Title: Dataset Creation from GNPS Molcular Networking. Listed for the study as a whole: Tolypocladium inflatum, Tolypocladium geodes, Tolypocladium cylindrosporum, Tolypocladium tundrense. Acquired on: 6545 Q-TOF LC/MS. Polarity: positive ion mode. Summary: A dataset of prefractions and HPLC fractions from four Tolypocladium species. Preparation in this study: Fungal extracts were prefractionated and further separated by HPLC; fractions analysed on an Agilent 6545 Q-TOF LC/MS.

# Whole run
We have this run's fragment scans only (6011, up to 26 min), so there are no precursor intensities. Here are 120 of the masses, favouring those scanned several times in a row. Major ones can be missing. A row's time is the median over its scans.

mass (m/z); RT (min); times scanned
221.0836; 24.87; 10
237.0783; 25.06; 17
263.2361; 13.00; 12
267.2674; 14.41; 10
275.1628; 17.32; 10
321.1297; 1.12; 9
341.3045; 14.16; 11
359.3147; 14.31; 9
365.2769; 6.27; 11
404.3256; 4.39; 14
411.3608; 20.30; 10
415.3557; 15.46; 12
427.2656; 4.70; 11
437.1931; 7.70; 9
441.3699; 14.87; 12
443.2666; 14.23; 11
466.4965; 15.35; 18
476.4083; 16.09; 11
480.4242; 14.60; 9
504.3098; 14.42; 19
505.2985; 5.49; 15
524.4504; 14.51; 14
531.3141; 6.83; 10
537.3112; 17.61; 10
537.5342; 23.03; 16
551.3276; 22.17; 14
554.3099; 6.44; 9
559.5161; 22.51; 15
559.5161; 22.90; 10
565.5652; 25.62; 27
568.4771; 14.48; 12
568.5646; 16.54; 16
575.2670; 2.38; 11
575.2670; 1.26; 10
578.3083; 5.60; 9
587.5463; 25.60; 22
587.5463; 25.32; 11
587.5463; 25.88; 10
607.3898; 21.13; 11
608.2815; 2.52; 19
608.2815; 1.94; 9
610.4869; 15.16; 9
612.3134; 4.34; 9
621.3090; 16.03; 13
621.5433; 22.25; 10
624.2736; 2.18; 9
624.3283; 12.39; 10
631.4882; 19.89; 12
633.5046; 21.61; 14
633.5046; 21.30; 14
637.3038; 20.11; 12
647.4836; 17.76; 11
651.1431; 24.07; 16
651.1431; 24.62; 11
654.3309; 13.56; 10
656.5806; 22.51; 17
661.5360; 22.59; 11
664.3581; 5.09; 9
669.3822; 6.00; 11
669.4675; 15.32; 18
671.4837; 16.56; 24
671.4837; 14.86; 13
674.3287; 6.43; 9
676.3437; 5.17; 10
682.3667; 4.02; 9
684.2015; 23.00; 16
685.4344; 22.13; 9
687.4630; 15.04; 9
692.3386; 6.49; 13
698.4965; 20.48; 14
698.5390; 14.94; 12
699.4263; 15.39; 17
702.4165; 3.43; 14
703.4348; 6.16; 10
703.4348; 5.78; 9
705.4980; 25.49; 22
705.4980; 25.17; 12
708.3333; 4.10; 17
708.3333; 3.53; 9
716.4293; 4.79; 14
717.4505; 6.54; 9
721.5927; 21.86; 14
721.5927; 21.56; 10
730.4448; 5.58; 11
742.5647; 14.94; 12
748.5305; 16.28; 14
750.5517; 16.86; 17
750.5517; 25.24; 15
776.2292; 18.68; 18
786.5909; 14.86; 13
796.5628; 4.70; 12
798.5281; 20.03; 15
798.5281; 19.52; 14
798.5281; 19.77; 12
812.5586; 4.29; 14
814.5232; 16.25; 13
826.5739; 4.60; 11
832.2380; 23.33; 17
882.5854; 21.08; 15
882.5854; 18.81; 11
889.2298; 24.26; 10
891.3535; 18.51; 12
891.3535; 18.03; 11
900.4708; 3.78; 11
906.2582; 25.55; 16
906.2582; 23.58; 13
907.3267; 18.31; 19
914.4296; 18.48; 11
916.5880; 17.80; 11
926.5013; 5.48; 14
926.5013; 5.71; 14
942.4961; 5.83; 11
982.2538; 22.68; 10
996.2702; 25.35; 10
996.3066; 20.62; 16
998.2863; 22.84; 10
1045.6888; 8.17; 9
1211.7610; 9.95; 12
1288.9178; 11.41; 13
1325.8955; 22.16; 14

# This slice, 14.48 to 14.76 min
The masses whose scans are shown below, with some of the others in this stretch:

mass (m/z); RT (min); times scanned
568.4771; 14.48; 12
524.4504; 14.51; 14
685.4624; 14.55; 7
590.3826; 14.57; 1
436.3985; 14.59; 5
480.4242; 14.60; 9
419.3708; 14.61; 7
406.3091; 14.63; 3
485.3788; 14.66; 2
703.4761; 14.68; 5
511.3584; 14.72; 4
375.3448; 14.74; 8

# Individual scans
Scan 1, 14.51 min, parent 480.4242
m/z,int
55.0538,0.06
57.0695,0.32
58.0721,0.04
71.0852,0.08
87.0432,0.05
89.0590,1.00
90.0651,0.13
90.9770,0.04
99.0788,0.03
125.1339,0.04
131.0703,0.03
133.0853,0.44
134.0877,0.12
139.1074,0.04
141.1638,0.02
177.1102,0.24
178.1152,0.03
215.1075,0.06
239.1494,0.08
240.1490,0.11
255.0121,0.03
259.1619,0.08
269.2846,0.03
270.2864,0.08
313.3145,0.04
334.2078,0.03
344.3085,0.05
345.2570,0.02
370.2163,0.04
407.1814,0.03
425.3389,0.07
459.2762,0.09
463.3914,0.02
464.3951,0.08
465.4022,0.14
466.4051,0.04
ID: Tentative composition C26H58NO6+.
Annotated peaks: 464.3951 C25H54NO6+ loss of CH4; 239.1494 C10H23O6+; 87.0432 C4H7O2+; 71.0852 C5H11+; 57.0695 C4H9+; 55.0538 C4H7+
Possible structures for C26H54O6 [M+NH4]+ (probability): 0.15 2-[2-[2-[2-(2-hexadecoxyethoxy)ethoxy]ethoxy]ethoxy]ethanol, CCCCCCCCCCCCCCCCOCCOCCOCCOCCOCCO; 0.85 other

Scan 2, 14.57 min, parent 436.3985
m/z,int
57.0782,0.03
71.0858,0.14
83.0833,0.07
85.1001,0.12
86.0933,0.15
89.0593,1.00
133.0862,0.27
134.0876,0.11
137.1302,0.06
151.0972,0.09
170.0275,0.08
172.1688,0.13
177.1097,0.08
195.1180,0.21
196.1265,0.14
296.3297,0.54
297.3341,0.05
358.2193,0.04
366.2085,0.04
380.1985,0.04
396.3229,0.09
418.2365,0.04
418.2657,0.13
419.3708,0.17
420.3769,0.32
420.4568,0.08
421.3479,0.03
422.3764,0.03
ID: Tentatively 2-[2-[2-(2-hexadecoxyethoxy)ethoxy]ethoxy]ethanol, CCCCCCCCCCCCCCCCOCCOCCOCCOCCO or a related isomer (C24H50O5, [M+NH4]+). Likely class: Organooxygen compounds.
Annotated peaks: 419.3708 C24H51O5+ loss of NH3; 172.1688 C10H22NO+; 151.0972 C6H15O4+; 85.1001 C6H13+; 71.0858 C5H11+

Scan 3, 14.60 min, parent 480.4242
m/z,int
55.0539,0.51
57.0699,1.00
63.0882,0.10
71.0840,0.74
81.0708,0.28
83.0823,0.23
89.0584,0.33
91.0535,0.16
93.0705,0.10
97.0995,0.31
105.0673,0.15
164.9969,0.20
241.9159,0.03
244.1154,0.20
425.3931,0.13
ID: Ion formula C26H58NO6+; adduct and structure open. A better scan would help confirm this.

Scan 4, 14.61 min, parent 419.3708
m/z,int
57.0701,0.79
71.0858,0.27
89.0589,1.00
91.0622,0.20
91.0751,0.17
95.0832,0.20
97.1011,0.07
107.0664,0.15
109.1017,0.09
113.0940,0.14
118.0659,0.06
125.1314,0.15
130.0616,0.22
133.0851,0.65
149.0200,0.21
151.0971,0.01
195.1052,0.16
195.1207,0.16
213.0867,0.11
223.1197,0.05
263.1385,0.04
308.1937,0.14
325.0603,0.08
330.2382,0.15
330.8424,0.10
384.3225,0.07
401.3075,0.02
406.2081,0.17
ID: Comes out with scan 2, and together they fit one molecule, C24H50O5, as [M+NH4]+ there and [M+H]+ here. So this ion is probably C24H51O5+.
Annotated peaks: 125.1314 C9H17+; 109.1017 C8H13+; 97.1011 C7H13+; 91.0751 C4H11O2+; 71.0858 C5H11+; 57.0701 C4H9+
Possible structures for C24H50O5 [M+H]+ (probability): 0.38 2-[2-[2-(2-hexadecoxyethoxy)ethoxy]ethoxy]ethanol, CCCCCCCCCCCCCCCCOCCOCCOCCOCCO; 0.62 other

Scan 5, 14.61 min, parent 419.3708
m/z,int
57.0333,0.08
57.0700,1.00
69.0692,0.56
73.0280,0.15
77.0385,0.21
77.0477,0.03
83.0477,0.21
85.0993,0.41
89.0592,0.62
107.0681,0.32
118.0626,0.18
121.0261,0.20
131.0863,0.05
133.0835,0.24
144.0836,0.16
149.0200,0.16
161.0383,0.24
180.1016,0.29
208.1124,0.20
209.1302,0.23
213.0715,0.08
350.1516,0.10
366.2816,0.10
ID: Elutes with scan 2, and the two masses fit one molecule, C24H50O5, as [M+NH4]+ there and [M+H]+ here. The ion is then C24H51O5+.

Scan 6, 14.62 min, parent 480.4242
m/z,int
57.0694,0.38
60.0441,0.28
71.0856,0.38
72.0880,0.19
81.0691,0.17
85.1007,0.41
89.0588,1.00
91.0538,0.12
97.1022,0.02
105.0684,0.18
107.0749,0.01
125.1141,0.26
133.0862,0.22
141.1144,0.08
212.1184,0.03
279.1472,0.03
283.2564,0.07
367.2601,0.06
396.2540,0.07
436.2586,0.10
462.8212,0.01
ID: Ion formula C26H58NO6+; adduct and structure open. Likely class: Organooxygen compounds.
Annotated peaks: 91.0538 C7H7+; 85.1007 C6H13+; 81.0691 C6H9+; 71.0856 C5H11+; 57.0694 C4H9+

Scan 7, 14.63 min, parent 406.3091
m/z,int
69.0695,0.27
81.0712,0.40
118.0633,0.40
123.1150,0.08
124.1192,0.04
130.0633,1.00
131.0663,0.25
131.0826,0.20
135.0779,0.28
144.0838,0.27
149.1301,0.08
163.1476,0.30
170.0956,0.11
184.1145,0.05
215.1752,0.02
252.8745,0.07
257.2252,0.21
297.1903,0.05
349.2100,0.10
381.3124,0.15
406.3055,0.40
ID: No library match. No confident formula. By mass alone: 170.0956 C12H12N+, 163.1476 C12H19+, 69.0695 C5H9+.

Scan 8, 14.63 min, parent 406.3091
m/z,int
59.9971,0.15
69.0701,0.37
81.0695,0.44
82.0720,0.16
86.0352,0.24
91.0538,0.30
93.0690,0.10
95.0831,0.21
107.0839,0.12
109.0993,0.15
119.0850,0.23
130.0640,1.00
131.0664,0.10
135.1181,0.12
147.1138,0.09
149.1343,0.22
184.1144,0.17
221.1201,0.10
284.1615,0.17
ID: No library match. No confident formula. By mass alone: 119.0850 C9H11+, 93.0690 C7H9+, 91.0538 C7H7+, 81.0695 C6H9+, 69.0701 C5H9+. Possible markers: 91.0538 (benzyl or tropylium).

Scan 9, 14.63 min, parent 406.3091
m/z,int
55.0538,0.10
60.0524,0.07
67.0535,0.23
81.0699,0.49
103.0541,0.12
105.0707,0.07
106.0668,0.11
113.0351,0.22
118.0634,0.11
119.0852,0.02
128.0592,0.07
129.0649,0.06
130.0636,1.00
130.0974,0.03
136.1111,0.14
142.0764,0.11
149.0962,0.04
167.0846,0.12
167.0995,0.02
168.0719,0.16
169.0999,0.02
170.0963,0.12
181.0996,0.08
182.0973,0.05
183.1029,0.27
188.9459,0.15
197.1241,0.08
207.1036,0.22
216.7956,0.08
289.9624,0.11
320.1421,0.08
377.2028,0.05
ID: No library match. No confident formula. By mass alone: 170.0963 C12H12N+, 136.1111 C9H14N+, 129.0649 C5H9N2O2+, 105.0707 C8H9+, 103.0541 C8H7+, 81.0699 C6H9+, 67.0535 C5H7+, 55.0538 C4H7+.

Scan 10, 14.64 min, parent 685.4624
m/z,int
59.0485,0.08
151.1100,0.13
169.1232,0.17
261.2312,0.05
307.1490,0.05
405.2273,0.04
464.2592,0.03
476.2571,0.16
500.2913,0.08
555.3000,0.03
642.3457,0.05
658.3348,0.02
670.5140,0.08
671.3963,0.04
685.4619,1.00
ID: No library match. No confident formula. By mass alone: 169.1232 C10H17O2+, 59.0485 C3H7O+.

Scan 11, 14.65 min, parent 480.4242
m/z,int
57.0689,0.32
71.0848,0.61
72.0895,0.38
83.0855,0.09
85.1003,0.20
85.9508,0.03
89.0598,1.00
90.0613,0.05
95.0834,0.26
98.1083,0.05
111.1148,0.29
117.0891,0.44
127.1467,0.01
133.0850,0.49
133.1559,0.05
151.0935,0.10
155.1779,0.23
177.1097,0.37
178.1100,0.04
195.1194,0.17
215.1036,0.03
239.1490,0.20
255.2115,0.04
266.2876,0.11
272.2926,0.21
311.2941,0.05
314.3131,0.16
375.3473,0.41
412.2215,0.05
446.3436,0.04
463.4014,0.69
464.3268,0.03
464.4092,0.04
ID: Likely formula C26H54O6 ([M+NH4]+, ion C26H58NO6+). Likely class: Organooxygen compounds.
Annotated peaks: 463.4014 C26H55O6+ loss of NH3; 375.3473 C22H47O4+; 239.1490 C10H23O6+; 85.1003 C6H13+; 83.0855 C6H11+; 71.0848 C5H11+; 57.0689 C4H9+
Possible structures for C26H54O6 [M+NH4]+ (probability): 0.48 2-[2-[2-[2-(2-hexadecoxyethoxy)ethoxy]ethoxy]ethoxy]ethanol, CCCCCCCCCCCCCCCCOCCOCCOCCOCCOCCO; 0.52 other

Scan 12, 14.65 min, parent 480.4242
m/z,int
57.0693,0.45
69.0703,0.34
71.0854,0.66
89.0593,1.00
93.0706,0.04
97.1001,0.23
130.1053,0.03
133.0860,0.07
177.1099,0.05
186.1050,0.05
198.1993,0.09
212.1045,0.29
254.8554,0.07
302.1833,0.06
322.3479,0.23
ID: Likely formula C26H54O6 ([M+NH4]+, ion C26H58NO6+). Likely class: Organooxygen compounds.
Annotated peaks: 97.1001 C7H13+; 71.0854 C5H11+; 69.0703 C5H9+; 57.0693 C4H9+
Possible structures for C26H54O6 [M+NH4]+ (probability): 0.46 2-[2-[2-[2-(2-hexadecoxyethoxy)ethoxy]ethoxy]ethoxy]ethanol, CCCCCCCCCCCCCCCCOCCOCCOCCOCCOCCO; 0.54 other

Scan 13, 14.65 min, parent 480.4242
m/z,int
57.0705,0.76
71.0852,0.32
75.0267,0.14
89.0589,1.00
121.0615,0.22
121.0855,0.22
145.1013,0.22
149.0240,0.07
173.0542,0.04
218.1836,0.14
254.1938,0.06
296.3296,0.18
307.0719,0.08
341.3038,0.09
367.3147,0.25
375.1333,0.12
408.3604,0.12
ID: Tentatively 2-[2-[2-[2-(2-hexadecoxyethoxy)ethoxy]ethoxy]ethoxy]ethanol, CCCCCCCCCCCCCCCCOCCOCCOCCOCCOCCO or a related isomer (C26H54O6, [M+NH4]+). A better scan would help confirm this.
Annotated peaks: 145.1013 C11H13+; 121.0855 C5H13O3+; 71.0852 C5H11+; 57.0705 C4H9+
Possible structures for C26H54O6 [M+NH4]+ (probability): 0.25 2-[2-[2-[2-(2-hexadecoxyethoxy)ethoxy]ethoxy]ethoxy]ethanol, CCCCCCCCCCCCCCCCOCCOCCOCCOCCOCCO; 0.07 CCCCCCCCCCOCCOCCOCCOCCOCCOCCCCCC; 0.04 CCCCCCCCCCCCOCCOCCOCCOCCOCCOCCCC; 0.64 other

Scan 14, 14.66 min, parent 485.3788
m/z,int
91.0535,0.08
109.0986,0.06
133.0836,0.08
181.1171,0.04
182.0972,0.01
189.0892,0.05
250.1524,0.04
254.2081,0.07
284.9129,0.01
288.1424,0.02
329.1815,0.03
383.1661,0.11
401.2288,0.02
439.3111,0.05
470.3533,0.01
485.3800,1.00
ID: Comes out with scan 13, and together they fit one molecule, C26H54O6, as [M+NH4]+ there and [M+Na]+ here. The ion is then C26H54NaO6+.

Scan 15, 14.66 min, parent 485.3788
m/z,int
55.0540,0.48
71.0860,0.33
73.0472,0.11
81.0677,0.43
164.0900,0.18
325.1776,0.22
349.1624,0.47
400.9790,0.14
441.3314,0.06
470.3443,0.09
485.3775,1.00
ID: Elutes with scan 13, and the two masses fit one molecule, C26H54O6, as [M+NH4]+ there and [M+Na]+ here. That would make the ion C26H54NaO6+.

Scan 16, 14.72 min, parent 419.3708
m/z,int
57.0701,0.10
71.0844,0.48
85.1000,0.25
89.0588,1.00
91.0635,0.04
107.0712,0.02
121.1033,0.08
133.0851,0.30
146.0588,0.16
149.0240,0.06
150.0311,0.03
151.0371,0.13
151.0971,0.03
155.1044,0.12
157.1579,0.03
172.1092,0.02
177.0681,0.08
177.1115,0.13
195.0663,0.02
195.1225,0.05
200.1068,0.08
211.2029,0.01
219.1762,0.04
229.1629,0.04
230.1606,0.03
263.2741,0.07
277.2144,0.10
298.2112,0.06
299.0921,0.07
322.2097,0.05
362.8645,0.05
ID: Comes out with scan 2, and together they fit one molecule, C24H50O5, as [M+NH4]+ there and [M+H]+ here. Going by this scan only: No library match. No confident formula. By mass alone: 89.0588 C4H9O2+, 85.1000 C6H13+, 57.0701 C4H9+. Possible markers: 89.0588 (polyethylene glycol unit).

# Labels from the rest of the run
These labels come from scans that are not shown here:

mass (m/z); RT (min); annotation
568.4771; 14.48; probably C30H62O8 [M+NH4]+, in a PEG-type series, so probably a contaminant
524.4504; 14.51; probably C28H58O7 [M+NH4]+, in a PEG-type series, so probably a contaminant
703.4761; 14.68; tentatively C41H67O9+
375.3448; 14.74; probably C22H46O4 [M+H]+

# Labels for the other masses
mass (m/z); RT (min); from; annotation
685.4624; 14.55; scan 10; unknown
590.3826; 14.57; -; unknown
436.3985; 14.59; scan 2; tentatively 2-[2-[2-(2-hexadecoxyethoxy)ethoxy]ethoxy]ethanol or an isomer, C24H50O5 [M+NH4]+, usually a lab contaminant
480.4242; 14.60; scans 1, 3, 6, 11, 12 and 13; tentatively 2-[2-[2-[2-(2-hexadecoxyethoxy)ethoxy]ethoxy]ethoxy]ethanol or an isomer, C26H54O6 [M+NH4]+, usually a lab contaminant
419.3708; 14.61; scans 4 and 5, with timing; probably [M+H]+ of the molecule that gives 436.3985 (C24H50O5), usually a lab contaminant
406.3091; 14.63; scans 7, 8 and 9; unknown
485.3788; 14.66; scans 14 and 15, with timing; probably [M+Na]+ of the molecule that gives 480.4242 (C26H54O6), usually a lab contaminant
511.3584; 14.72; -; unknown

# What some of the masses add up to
- At 14.59 min, 2 masses probably come from one molecule, tentatively 2-[2-[2-(2-hexadecoxyethoxy)ethoxy]ethoxy]ethanol or an isomer (C24H50O5), usually a lab contaminant: 436.3985 [M+NH4]+ and 419.3708 [M+H]+.
- At 14.60 min, 2 masses probably come from one molecule, tentatively 2-[2-[2-[2-(2-hexadecoxyethoxy)ethoxy]ethoxy]ethoxy]ethanol or an isomer (C26H54O6), usually a lab contaminant: 480.4242 [M+NH4]+ and 485.3788 [M+Na]+.